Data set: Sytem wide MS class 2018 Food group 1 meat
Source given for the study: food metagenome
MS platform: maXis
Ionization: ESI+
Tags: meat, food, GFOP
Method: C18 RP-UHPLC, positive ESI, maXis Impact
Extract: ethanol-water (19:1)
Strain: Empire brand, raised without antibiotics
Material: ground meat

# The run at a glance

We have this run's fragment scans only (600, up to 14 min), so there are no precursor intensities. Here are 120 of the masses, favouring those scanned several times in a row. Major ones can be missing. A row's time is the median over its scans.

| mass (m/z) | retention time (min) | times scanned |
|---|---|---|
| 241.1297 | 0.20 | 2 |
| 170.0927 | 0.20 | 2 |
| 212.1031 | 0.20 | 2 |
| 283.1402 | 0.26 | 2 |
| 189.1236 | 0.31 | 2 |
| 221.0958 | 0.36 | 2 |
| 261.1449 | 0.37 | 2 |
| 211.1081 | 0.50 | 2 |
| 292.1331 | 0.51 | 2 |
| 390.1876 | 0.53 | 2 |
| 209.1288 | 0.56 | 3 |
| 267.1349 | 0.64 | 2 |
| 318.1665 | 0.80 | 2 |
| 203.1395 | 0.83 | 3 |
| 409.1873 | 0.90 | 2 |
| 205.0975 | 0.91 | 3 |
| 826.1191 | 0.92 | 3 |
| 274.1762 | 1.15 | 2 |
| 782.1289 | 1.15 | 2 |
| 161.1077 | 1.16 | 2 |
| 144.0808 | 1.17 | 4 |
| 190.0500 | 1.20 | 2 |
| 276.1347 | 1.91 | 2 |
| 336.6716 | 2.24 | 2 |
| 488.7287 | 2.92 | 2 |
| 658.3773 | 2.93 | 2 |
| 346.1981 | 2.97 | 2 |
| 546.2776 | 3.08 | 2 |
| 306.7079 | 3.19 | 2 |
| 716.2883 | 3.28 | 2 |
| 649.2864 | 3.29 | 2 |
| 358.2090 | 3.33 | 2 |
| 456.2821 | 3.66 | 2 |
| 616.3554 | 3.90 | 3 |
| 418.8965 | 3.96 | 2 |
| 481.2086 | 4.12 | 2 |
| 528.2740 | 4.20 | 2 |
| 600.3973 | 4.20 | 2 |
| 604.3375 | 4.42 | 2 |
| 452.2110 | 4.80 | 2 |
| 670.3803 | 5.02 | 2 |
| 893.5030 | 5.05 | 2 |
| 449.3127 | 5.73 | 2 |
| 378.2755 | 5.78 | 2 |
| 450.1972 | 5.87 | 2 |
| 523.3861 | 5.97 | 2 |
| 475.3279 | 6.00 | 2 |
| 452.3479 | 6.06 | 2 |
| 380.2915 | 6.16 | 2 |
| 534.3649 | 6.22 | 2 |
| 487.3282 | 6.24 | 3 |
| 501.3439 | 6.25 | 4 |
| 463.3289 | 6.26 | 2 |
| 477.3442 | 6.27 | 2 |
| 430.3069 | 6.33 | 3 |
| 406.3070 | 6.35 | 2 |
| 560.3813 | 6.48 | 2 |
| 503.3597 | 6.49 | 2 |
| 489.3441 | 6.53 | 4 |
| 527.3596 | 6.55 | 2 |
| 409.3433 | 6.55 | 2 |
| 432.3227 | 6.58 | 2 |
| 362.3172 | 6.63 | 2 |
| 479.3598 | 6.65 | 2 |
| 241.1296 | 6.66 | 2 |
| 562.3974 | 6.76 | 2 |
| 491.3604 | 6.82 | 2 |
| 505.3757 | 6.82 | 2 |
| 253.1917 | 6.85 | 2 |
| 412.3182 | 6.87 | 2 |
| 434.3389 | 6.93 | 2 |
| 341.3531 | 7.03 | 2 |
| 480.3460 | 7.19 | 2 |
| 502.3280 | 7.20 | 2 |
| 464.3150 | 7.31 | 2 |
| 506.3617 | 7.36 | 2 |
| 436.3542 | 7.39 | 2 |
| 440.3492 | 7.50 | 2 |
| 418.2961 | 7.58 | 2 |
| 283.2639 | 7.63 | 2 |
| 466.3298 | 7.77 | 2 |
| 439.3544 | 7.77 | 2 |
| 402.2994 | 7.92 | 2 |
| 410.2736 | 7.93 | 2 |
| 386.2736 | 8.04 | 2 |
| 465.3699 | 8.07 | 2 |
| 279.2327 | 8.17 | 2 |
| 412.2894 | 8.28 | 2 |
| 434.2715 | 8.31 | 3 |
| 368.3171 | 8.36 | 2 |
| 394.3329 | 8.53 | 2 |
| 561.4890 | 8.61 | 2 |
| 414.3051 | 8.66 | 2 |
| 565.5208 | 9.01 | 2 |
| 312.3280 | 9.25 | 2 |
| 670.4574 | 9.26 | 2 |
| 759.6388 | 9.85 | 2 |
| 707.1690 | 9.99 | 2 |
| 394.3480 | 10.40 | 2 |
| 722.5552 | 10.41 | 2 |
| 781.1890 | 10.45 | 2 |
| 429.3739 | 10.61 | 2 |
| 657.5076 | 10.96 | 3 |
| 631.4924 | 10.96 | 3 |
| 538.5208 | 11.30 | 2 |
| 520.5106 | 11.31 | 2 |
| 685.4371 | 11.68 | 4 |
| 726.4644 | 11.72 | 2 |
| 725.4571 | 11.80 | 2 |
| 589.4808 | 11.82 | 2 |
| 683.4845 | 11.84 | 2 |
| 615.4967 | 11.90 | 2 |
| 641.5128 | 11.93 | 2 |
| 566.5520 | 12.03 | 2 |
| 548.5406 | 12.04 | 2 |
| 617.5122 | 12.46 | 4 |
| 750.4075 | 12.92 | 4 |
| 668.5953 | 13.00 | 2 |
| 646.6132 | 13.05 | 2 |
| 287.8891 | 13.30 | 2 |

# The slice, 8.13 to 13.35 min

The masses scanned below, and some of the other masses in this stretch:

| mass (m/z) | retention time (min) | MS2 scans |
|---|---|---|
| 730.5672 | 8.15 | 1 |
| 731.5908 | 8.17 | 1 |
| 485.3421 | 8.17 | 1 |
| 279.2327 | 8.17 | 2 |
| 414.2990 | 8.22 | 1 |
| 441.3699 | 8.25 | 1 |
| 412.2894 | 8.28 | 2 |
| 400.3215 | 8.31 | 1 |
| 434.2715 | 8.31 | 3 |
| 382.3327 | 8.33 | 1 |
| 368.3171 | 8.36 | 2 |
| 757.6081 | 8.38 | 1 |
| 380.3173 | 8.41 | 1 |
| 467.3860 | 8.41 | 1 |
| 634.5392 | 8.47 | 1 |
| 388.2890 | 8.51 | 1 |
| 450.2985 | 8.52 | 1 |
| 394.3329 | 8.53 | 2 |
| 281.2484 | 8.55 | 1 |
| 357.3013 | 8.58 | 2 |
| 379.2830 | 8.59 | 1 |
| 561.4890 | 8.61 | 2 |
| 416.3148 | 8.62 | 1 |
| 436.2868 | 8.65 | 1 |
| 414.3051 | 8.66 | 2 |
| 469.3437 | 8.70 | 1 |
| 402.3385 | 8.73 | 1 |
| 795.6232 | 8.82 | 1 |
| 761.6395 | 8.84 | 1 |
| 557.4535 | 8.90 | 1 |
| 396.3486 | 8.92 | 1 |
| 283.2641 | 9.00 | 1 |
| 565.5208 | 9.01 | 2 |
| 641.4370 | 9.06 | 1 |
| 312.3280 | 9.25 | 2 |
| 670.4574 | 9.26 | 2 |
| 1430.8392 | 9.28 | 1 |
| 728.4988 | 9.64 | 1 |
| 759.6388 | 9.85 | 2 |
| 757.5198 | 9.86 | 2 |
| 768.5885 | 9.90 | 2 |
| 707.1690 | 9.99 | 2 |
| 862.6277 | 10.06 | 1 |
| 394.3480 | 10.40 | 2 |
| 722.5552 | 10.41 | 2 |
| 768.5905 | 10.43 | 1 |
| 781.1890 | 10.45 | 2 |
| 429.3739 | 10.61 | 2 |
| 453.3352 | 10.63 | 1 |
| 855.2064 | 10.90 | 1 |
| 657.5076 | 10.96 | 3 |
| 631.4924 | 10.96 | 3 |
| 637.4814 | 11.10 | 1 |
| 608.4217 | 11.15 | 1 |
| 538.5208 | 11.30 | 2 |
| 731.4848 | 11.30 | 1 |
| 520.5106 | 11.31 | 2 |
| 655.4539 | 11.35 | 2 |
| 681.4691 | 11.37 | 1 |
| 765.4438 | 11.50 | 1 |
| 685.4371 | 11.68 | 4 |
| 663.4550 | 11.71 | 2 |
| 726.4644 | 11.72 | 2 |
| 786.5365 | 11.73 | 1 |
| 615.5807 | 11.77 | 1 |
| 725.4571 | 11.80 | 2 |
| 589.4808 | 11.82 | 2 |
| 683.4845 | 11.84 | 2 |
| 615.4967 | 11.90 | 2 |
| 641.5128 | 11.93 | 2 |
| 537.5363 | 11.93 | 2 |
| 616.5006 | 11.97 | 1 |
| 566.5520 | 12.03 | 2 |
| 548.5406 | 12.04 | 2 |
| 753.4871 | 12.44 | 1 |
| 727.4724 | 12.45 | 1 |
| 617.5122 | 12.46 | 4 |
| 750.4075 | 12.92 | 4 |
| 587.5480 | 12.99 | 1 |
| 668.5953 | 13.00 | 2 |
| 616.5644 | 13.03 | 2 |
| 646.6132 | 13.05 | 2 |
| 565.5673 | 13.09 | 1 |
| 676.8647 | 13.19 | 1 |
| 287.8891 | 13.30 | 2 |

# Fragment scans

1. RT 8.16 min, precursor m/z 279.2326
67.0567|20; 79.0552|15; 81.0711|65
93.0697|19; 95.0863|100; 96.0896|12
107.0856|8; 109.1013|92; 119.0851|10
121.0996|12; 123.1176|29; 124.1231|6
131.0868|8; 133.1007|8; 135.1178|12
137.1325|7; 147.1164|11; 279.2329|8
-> Likely the lipid FA 18:3 (C18H30O2, [M+H]+). Confidence 0.81.
Annotated peaks: 279.2329: C18H31O2+ (precursor) | 147.1164: C11H15+ | 137.1325: C10H17+ | 135.1178: C10H15+ | 133.1007: C10H13+ | 131.0868: C10H11+ | 123.1176: C9H15+ | 119.0851: C9H11+ | 109.1013: C8H13+ | 107.0856: C8H11+ | 95.0863: C7H11+ | 93.0697: C7H9+ | 81.0711: C6H9+ | 79.0552: C6H7+

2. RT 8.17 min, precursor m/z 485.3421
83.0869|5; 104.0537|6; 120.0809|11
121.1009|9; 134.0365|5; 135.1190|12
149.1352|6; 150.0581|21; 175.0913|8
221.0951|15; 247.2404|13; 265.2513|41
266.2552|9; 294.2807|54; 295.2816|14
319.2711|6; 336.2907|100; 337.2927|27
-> Ion formula probably C26H49N2O4S+. Confidence 0.81.
Annotated peaks: 336.2907: C21H38NO2+ | 294.2807: C19H36NO+ | 221.0951: C8H17N2O3S+ | 175.0913: C7H15N2OS+ | 150.0581: C5H12NO2S+ | 121.1009: C9H13+ | 120.0809: C8H10N+ | 104.0537: C4H10NS+

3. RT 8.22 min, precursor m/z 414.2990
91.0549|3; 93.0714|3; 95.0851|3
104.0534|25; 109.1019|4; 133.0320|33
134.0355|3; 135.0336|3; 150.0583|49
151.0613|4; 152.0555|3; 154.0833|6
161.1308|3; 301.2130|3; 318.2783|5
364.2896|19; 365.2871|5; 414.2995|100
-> The ion is C24H41NNaO3+. This ion alone may not settle the call. Some main peaks are unassigned, so the spectrum may be mixed.

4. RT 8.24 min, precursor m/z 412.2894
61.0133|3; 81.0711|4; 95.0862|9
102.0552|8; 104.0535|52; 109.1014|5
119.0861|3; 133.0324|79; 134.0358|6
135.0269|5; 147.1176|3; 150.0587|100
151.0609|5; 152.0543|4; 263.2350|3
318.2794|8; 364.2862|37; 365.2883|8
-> A weak lead: FA 18:2 amide of methionine, C23H41NO3S, [M+H]+. Confidence 0.60.
Annotated peaks: 364.2862: C22H38NO3+ (CH4S lost) | 318.2794: C21H36NO+ (C2H6O2S lost) | 150.0587: C5H12NO2S+ | 135.0269: C8H7S+ | 133.0324: C5H9O2S+ | 109.1014: C8H13+ | 104.0535: C4H10NS+ | 102.0552: C4H8NO2+ | 95.0862: C7H11+

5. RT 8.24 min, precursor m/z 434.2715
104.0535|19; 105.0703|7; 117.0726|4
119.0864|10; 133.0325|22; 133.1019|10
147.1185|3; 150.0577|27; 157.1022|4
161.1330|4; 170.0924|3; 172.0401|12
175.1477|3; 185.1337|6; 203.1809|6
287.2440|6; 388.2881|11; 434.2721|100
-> Elutes with scan 4, and the two masses fit one molecule, C23H41NO3S, as [M+H]+ there and [M+Na]+ here. A weak lead: FA 18:2 amide of methionine, C23H41NO3S, [M+Na]+. Confidence 0.62.
Annotated peaks: 434.2721: C23H41NNaO3S+ (precursor) | 203.1809: C15H23+ | 185.1337: C14H17+ | 175.1477: C13H19+ | 161.1330: C12H17+ | 157.1022: C12H13+ | 150.0577: C5H12NO2S+ | 133.1019: C10H13+ | 133.0325: C5H9O2S+ | 119.0864: C9H11+ | 117.0726: C6H13S+ | 105.0703: C8H9+ | 104.0535: C4H10NS+

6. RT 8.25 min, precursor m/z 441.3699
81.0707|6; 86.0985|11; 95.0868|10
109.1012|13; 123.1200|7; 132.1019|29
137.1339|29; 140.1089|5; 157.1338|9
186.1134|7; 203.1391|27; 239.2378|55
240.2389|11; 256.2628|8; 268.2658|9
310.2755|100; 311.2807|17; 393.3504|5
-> Ion C25H49N2O4+, likely [M+H]+ of C25H48N2O4; structure open. Confidence 0.82.
Annotated peaks: 393.3504: C24H45N2O2+ (CH4O2 lost) | 310.2755: C19H36NO2+ | 239.2378: C16H31O+ | 203.1391: C9H19N2O3+ | 186.1134: C9H16NO3+ | 157.1338: C8H17N2O+ | 132.1019: C6H14NO2+ | 109.1012: C8H13+ | 81.0707: C6H9+

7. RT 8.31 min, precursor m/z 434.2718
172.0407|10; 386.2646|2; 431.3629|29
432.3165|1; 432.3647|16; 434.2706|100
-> Comes out with scan 4, and together they fit one molecule, C23H41NO3S, as [M+H]+ there and [M+Na]+ here. That would make the ion C23H41NNaO3S+.

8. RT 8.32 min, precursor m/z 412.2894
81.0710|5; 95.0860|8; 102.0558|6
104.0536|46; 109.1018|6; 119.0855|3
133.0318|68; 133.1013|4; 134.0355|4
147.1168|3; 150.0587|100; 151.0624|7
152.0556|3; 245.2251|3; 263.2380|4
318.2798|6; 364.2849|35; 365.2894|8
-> A weak lead: FA 18:2 amide of methionine, C23H41NO3S, [M+H]+. Confidence 0.60.
Annotated peaks: 364.2849: C22H38NO3+ (CH4S lost) | 318.2798: C21H36NO+ (C2H6O2S lost) | 263.2380: C18H31O+ | 150.0587: C5H12NO2S+ | 133.0318: C5H9O2S+ | 109.1018: C8H13+ | 104.0536: C4H10NS+ | 102.0558: C4H8NO2+ | 95.0860: C7H11+ | 81.0710: C6H9+

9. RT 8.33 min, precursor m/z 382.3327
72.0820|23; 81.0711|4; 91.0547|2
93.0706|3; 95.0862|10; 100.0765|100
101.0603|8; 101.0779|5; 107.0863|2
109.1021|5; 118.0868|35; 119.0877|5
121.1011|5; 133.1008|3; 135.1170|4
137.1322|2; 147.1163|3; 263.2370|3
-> A weak lead: FA 18:1 amide of valine, C23H43NO3, [M+H]+. Confidence 0.67.
Annotated peaks: 121.1011: C9H13+ | 118.0868: C5H12NO2+ | 109.1021: C8H13+ | 101.0603: C5H9O2+ | 100.0765: C5H10NO+ | 95.0862: C7H11+ | 81.0711: C6H9+

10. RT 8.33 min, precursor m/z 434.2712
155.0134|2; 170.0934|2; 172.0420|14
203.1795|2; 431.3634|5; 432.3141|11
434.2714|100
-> Appears at about the same time as scan 4, and the two masses fit one molecule, C23H41NO3S, as [M+H]+ there and [M+Na]+ here. The ion is then C23H41NNaO3S+.

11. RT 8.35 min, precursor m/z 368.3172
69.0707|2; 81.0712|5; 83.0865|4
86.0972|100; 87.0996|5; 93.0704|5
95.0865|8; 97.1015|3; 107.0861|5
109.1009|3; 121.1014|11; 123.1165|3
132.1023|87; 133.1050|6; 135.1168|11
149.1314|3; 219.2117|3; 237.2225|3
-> [M+H]+ of FA 16:1 amide of leucine, C22H41NO3. Confidence 0.92.
Annotated peaks: 135.1168: C10H15+ | 132.1023: C6H14NO2+ | 121.1014: C9H13+ | 107.0861: C8H11+ | 95.0865: C7H11+ | 93.0704: C7H9+ | 86.0972: C5H12N+

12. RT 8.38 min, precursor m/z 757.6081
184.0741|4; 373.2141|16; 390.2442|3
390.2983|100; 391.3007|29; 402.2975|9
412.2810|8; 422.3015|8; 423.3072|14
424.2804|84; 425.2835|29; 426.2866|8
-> Appears at about the same time as scan 11, and together they fit one molecule, C22H41NO3, as [M+H]+ there and [2M+Na]+ here. Likely the lipid FA 16:1 amide of leucine (C22H41NO3, [2M+Na]+). This ion alone may not settle the call. Confidence 0.88.
Annotated peaks: 423.3072: C23H44NaO5+ | 402.2975: C23H41NNaO3+ | 390.2983: C22H41NNaO3+

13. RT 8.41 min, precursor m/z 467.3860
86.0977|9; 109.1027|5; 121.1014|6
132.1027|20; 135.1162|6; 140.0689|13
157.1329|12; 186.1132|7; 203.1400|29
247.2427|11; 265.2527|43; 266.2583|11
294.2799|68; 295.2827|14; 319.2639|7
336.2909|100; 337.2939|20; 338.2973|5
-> Ion C27H51N2O4+, likely [M+H]+ of C27H50N2O4; structure open. Confidence 0.82.
Annotated peaks: 336.2909: C21H38NO2+ | 319.2639: C21H35O2+ | 294.2799: C19H36NO+ | 265.2527: C18H33O+ | 247.2427: C18H31+ | 203.1400: C9H19N2O3+ | 186.1132: C9H16NO3+ | 135.1162: C10H15+ | 132.1027: C6H14NO2+ | 121.1014: C9H13+

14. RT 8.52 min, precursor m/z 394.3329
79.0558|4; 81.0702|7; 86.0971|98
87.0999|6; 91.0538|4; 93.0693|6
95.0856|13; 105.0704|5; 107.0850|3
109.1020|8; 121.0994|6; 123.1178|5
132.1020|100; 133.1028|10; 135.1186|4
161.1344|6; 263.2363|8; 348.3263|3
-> A weak lead: FA 18:2 amide of leucine, C24H43NO3, [M+H]+. Confidence 0.64.
Annotated peaks: 132.1020: C6H14NO2+ | 123.1178: C9H15+ | 109.1020: C8H13+ | 105.0704: C8H9+ | 95.0856: C7H11+ | 93.0693: C7H9+ | 86.0971: C5H12N+ | 81.0702: C6H9+

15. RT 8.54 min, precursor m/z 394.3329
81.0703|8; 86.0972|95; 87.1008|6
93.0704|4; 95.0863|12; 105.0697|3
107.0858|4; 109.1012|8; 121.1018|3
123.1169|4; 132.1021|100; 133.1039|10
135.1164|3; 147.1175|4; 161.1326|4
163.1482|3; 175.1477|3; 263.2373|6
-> A weak lead: FA 18:2 amide of leucine, C24H43NO3, [M+H]+. Confidence 0.64.
Annotated peaks: 263.2373: C18H31O+ | 132.1021: C6H14NO2+ | 123.1169: C9H15+ | 109.1012: C8H13+ | 95.0863: C7H11+ | 93.0704: C7H9+ | 86.0972: C5H12N+ | 81.0703: C6H9+

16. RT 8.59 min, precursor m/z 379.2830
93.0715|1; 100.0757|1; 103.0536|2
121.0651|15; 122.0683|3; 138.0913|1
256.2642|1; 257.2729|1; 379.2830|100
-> Likely the lipid MG 18:1 (C21H40O4, [M+Na]+). This ion alone may not settle the call. Confidence 0.86.
Annotated peaks: 379.2830: C21H40NaO4+ (precursor) | 121.0651: C8H9O+ | 103.0536: C8H7+

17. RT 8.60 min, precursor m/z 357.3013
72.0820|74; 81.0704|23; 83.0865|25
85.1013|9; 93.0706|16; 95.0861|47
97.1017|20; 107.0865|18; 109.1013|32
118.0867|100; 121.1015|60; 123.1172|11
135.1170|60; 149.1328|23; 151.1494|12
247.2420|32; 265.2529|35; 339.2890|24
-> Comes out with scan 16, and together they fit one molecule, C21H40O4, as [M+Na]+ there and [M+H]+ here. The ion is then C21H41O4+.
Annotated peaks: 339.2890: C21H39O3+ (H2O lost) | 265.2529: C18H33O+ (C3H8O3 lost) | 247.2420: C18H31+ | 151.1494: C11H19+ | 149.1328: C11H17+ | 135.1170: C10H15+ | 123.1172: C9H15+ | 121.1015: C9H13+ | 109.1013: C8H13+ | 107.0865: C8H11+ | 97.1017: C7H13+ | 95.0861: C7H11+ | 93.0706: C7H9+ | 85.1013: C6H13+ | 83.0865: C6H11+ | 81.0704: C6H9+

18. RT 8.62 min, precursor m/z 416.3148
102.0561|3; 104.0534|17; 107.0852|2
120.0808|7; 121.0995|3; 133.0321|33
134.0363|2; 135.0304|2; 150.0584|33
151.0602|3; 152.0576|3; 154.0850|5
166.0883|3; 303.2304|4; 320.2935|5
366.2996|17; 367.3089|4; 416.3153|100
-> Low-mass fragments fit 135.0304 C5H3N4O+, 120.0808 C8H10N+, 107.0852 C8H11+. Possible markers: 120.0808 (phenylalanine immonium).

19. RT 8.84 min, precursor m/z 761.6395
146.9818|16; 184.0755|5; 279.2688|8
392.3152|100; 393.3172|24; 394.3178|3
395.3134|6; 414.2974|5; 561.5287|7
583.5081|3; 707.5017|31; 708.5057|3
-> Ion formula probably C44H86N2NaO6+. Confidence 0.83.
Annotated peaks: 279.2688: C19H35O+ | 184.0755: C12H10NO+

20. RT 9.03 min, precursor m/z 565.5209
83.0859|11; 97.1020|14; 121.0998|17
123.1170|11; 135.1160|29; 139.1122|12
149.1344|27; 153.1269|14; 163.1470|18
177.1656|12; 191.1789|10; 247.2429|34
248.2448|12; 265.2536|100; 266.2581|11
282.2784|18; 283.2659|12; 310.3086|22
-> The ion is C36H69O4+. Confidence 0.98. Likely class: Fatty Acyls. This scan alone may not settle the call.
Annotated peaks: 265.2536: C18H33O+ | 247.2429: C18H31+ | 191.1789: C14H23+ | 153.1269: C10H17O+ | 139.1122: C9H15O+ | 123.1170: C9H15+ | 97.1020: C7H13+ | 83.0859: C6H11+

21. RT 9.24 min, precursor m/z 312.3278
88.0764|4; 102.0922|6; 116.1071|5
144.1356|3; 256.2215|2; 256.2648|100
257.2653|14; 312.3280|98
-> Ion C20H42NO+, likely [M+H]+ of C20H41NO; structure open. Confidence 0.99.
Annotated peaks: 312.3280: C20H42NO+ (precursor) | 256.2648: C16H34NO+ (C4H8 lost) | 116.1071: C6H14NO+ | 102.0922: C5H12NO+ | 88.0764: C4H10NO+
Candidates for C20H41NO [M+H]+, with the chance of each: Palmitamide, N-isobutyl-, CCCCCCCCCCCCCCCC(=O)NCC(C)C (0.09) | N-butylhexadecanamide, CCCCCCCCCCCCCCCC(=O)NCCCC (0.08) | none of these (0.83)

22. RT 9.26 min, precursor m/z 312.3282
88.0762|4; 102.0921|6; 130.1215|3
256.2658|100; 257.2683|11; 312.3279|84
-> The ion is C20H42NO+. This scan alone may not settle the call.

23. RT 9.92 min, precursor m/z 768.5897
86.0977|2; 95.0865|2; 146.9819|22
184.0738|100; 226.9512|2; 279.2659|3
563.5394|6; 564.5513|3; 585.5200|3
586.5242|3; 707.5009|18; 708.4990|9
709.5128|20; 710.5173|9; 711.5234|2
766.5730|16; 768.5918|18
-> Ion formula probably C44H83NO7P+. This scan alone may not settle the call. Confidence 0.86.
Annotated peaks: 768.5918: C44H83NO7P+ (precursor) | 563.5394: C37H71O3+ | 184.0738: C5H15NO4P+

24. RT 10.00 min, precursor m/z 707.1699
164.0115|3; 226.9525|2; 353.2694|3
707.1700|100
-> Likely siloxane background ion. This scan alone may not settle the call. Confidence 0.93.

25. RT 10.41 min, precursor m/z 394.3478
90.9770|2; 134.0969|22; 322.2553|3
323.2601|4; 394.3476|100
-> Tentatively DODPA, CC(C)(C)CC(C)(C)c1ccc(Nc2ccc(C(C)(C)CC(C)(C)C)cc2)cc1 or a related isomer (C28H43N, [M+H]+). Confidence 0.59. Likely class: Benzene and substituted derivatives.
Annotated peaks: 394.3476: C28H44N+ (precursor) | 323.2601: C23H33N+• | 322.2553: C23H32N+ (C5H12 lost) | 134.0969: C9H12N+
Candidates for C28H43N [M+H]+, with the chance of each: DODPA, CC(C)(C)CC(C)(C)c1ccc(Nc2ccc(C(C)(C)CC(C)(C)C)cc2)cc1 (0.47) | CCCCCC(C)(C)c1ccc(Nc2ccc(C(C)(C)CCCCC)cc2)cc1 (0.16) | CCC(C)(C)C(C)(C)c1ccc(Nc2ccc(C(C)(C)C(C)(C)CC)cc2)cc1 (0.07) | CC(C)CCC(C)(C)c1ccc(Nc2ccc(C(C)(C)CC(C)(C)C)cc2)cc1 (0.03) | none of these (0.27)

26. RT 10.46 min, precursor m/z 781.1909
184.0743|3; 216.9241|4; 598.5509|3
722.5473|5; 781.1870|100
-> Likely siloxane background ion. This scan alone may not settle the call. Confidence 0.93.

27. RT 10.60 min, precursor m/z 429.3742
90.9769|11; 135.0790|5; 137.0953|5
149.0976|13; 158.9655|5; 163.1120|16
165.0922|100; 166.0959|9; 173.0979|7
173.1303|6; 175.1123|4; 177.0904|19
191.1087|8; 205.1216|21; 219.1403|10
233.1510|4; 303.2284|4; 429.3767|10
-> The ion is C29H49O2+. This scan alone may not settle the call. Confidence 0.94.
Annotated peaks: 429.3767: C29H49O2+ (precursor) | 175.1123: C12H15O+ | 165.0922: C10H13O2+ | 163.1120: C11H15O+

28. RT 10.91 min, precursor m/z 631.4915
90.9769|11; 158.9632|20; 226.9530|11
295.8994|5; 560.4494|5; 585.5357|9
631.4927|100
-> The ion is C37H68NaO6+. This scan alone may not settle the call.

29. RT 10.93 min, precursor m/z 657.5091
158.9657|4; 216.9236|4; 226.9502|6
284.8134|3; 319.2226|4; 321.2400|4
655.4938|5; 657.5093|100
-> Likely inorganic or metal-containing ion. Confidence 0.80.

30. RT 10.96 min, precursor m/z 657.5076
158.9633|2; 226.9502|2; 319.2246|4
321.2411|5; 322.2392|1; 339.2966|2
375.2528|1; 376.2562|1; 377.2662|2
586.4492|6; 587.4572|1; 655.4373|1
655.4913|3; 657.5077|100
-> The ion is C39H70NaO6+. This scan alone may not settle the call.

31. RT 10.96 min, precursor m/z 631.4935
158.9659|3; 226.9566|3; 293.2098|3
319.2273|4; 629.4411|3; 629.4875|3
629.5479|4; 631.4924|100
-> The ion is C37H68NaO6+. This scan alone may not settle the call.

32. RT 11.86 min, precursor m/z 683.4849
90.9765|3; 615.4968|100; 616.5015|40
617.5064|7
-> Formula candidates: C39H72O5PS+, score 0.08.

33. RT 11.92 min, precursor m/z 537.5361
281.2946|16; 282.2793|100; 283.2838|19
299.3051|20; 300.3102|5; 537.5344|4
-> Tentatively N-[2-(hexadecanoylamino)ethyl]hexadecanamide, CCCCCCCCCCCCCCCC(=O)NCCNC(=O)CCCCCCCCCCCCCCC or a related isomer (C34H68N2O2, [M+H]+). Confidence 0.68.
Annotated peaks: 537.5344: C34H69N2O2+ (precursor) | 299.3051: C18H39N2O+ | 282.2793: C18H36NO+ | 281.2946: C18H37N2+

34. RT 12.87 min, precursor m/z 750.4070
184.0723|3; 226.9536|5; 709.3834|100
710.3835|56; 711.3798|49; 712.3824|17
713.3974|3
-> Formula candidates: C37H61NNaO13+, score 0.13.

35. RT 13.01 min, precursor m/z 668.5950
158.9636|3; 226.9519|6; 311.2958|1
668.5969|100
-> The ion is C42H79NNaO3+. This ion alone may not settle the call.

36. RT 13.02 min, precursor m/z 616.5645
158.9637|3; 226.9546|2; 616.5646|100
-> Likely inorganic or metal-containing ion. This scan alone may not settle the call. Confidence 0.78.

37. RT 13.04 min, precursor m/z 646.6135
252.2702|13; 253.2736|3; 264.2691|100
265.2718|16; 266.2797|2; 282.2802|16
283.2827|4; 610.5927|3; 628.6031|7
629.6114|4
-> Fragments are those of a ceramide. Mass fits Cer 18:1;O2/24:2, C42H79NO3, as [M+H]+. Double-bond positions are not determined.
Annotated peaks: 628.6031: C42H78NO2+ (H2O lost) | 282.2802: C18H36NO+ | 264.2691: C18H34N+ | 252.2702: C17H34N+

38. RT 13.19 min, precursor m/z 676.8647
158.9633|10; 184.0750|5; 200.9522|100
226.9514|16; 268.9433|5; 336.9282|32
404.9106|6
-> Likely inorganic or metal-containing ion. Confidence 0.80.

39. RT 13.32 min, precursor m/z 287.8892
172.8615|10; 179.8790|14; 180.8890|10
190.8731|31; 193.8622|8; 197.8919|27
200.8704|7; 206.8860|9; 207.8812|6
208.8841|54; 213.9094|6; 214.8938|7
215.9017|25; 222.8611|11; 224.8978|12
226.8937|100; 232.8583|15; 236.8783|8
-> Likely inorganic or metal-containing ion. Confidence 0.80.

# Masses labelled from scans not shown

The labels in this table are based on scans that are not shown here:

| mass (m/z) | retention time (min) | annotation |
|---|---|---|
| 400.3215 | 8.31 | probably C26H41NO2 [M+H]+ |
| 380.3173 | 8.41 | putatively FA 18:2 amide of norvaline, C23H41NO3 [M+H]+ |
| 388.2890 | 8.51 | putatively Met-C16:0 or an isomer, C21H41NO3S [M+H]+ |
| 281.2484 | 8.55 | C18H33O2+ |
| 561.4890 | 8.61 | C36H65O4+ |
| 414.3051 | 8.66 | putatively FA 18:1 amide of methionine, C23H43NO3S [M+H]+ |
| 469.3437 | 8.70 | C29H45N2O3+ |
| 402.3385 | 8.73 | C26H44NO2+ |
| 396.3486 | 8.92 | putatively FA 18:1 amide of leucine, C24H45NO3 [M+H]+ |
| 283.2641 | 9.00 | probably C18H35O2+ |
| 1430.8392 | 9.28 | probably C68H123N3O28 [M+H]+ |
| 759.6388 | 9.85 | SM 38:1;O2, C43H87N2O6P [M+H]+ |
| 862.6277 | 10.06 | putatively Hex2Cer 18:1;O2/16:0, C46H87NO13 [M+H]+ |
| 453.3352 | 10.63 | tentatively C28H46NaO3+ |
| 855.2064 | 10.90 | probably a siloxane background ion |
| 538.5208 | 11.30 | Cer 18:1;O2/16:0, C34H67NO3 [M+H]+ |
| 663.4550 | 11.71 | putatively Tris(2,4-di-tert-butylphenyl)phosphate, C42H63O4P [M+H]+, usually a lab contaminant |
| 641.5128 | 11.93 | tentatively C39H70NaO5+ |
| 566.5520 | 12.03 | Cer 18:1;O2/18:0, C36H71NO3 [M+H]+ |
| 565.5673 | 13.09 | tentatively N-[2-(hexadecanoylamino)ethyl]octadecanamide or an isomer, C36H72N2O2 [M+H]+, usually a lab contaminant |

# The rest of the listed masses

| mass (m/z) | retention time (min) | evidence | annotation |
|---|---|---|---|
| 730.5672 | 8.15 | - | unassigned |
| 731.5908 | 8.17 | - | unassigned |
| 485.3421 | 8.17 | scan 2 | tentatively C26H49N2O4S+ |
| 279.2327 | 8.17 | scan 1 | likely FA 18:3, C18H30O2 [M+H]+ |
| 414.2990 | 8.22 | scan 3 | probably C24H41NNaO3+ (the spectrum may be mixed) |
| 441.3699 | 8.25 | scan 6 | probably C25H48N2O4 [M+H]+ |
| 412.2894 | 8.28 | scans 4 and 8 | tentatively FA 18:2 amide of methionine, C23H41NO3S [M+H]+ |
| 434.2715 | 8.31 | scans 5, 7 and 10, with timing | probably [M+Na]+ of the molecule that gives 412.2894 (tentatively FA 18:2 amide of methionine) |
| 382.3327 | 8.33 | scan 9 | tentatively FA 18:1 amide of valine, C23H43NO3 [M+H]+ |
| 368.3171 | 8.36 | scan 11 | FA 16:1 amide of leucine, C22H41NO3 [M+H]+ |
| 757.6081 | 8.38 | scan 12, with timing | probably [2M+Na]+ of the molecule that gives 368.3171 (FA 16:1 amide of leucine) |
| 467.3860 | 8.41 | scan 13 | probably C27H50N2O4 [M+H]+ |
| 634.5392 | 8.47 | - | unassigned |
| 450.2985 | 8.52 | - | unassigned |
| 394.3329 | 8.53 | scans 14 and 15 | tentatively FA 18:2 amide of leucine, C24H43NO3 [M+H]+ |
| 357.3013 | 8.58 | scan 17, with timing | probably [M+H]+ of the molecule that gives 379.2830 (likely MG 18:1) |
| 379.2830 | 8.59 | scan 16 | likely MG 18:1, C21H40O4 [M+Na]+ |
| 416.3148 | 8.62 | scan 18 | unassigned |
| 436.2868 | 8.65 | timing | probably [M+Na]+ of the molecule that gives 414.3051 (putatively FA 18:1 amide of methionine) |
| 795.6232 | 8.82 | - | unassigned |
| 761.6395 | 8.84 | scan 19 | tentatively C44H86N2NaO6+ |
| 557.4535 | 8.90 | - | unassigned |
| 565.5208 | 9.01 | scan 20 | probably C36H69O4+ |
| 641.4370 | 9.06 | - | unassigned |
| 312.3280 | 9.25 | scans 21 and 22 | probably C20H41NO [M+H]+ |
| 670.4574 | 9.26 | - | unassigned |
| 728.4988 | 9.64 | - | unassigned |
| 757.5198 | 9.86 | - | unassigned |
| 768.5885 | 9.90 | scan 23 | tentatively C44H83NO7P+ |
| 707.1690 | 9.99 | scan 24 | probably a siloxane background ion |
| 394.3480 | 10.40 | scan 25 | tentatively DODPA or an isomer, C28H43N [M+H]+, usually a lab contaminant |
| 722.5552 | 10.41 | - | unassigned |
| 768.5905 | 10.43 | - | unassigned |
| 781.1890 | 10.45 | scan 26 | probably a siloxane background ion |
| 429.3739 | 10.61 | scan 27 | probably C29H49O2+ |
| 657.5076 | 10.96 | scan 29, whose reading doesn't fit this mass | unassigned |
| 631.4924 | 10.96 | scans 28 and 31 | probably C37H68NaO6+ |
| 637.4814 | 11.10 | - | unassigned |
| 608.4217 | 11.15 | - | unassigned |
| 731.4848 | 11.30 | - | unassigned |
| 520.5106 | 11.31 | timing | probably [M+H-H2O]+ of the molecule that gives 538.5208 (Cer 18:1;O2/16:0) |
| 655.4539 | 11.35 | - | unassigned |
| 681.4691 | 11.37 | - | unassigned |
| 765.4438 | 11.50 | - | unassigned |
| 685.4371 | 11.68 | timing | probably [M+Na]+ of the molecule that gives 663.4550 (putatively Tris(2,4-di-tert-butylphenyl)phosphate), usually a lab contaminant |
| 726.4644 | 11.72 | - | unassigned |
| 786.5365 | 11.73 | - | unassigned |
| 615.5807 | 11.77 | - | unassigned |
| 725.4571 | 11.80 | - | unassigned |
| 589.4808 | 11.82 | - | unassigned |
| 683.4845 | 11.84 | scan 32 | unassigned |
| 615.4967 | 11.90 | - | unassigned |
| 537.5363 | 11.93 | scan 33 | tentatively N-[2-(hexadecanoylamino)ethyl]hexadecanamide or an isomer, C34H68N2O2 [M+H]+, usually a lab contaminant |
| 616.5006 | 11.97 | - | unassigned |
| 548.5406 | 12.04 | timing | probably [M+H-H2O]+ of the molecule that gives 566.5520 (Cer 18:1;O2/18:0) |
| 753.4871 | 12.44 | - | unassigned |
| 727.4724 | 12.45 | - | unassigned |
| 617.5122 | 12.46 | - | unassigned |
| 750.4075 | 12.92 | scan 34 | unassigned |
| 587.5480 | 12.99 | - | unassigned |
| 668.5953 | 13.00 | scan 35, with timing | probably [M+Na]+ of the molecule that gives 646.6132 (Cer 18:1;O2/24:2) |
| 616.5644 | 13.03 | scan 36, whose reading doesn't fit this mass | unassigned |
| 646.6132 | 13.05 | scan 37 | Cer 18:1;O2/24:2, C42H79NO3 [M+H]+ |
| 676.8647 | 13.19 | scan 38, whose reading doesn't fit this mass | unassigned |
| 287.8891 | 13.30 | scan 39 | probably an inorganic or metal-containing ion |

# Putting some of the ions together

- At 8.28 min, 2 masses probably come from one molecule, tentatively FA 18:2 amide of methionine (C23H41NO3S): 412.2894 [M+H]+ and 434.2715 [M+Na]+.
- At 8.36 min, 2 masses probably come from one molecule, FA 16:1 amide of leucine (C22H41NO3): 368.3171 [M+H]+ and 757.6081 [2M+Na]+.
- At 8.59 min, 2 masses probably come from one molecule, likely MG 18:1 (C21H40O4): 379.2830 [M+Na]+ and 357.3013 [M+H]+.
- At 8.66 min, 2 masses probably come from one molecule, putatively FA 18:1 amide of methionine (C23H43NO3S): 414.3051 [M+H]+ and 436.2868 [M+Na]+.
- At 11.30 min, 2 masses probably come from one molecule, Cer 18:1;O2/16:0 (C34H67NO3): 538.5208 [M+H]+ and 520.5106 [M+H-H2O]+.
- At 11.71 min, 2 masses probably come from one molecule, putatively Tris(2,4-di-tert-butylphenyl)phosphate (C42H63O4P), usually a lab contaminant: 663.4550 [M+H]+ and 685.4371 [M+Na]+.
- At 12.03 min, 2 masses probably come from one molecule, Cer 18:1;O2/18:0 (C36H71NO3): 566.5520 [M+H]+ and 548.5406 [M+H-H2O]+.
- At 13.05 min, 2 masses probably come from one molecule, Cer 18:1;O2/24:2 (C42H79NO3): 646.6132 [M+H]+ and 668.5953 [M+Na]+.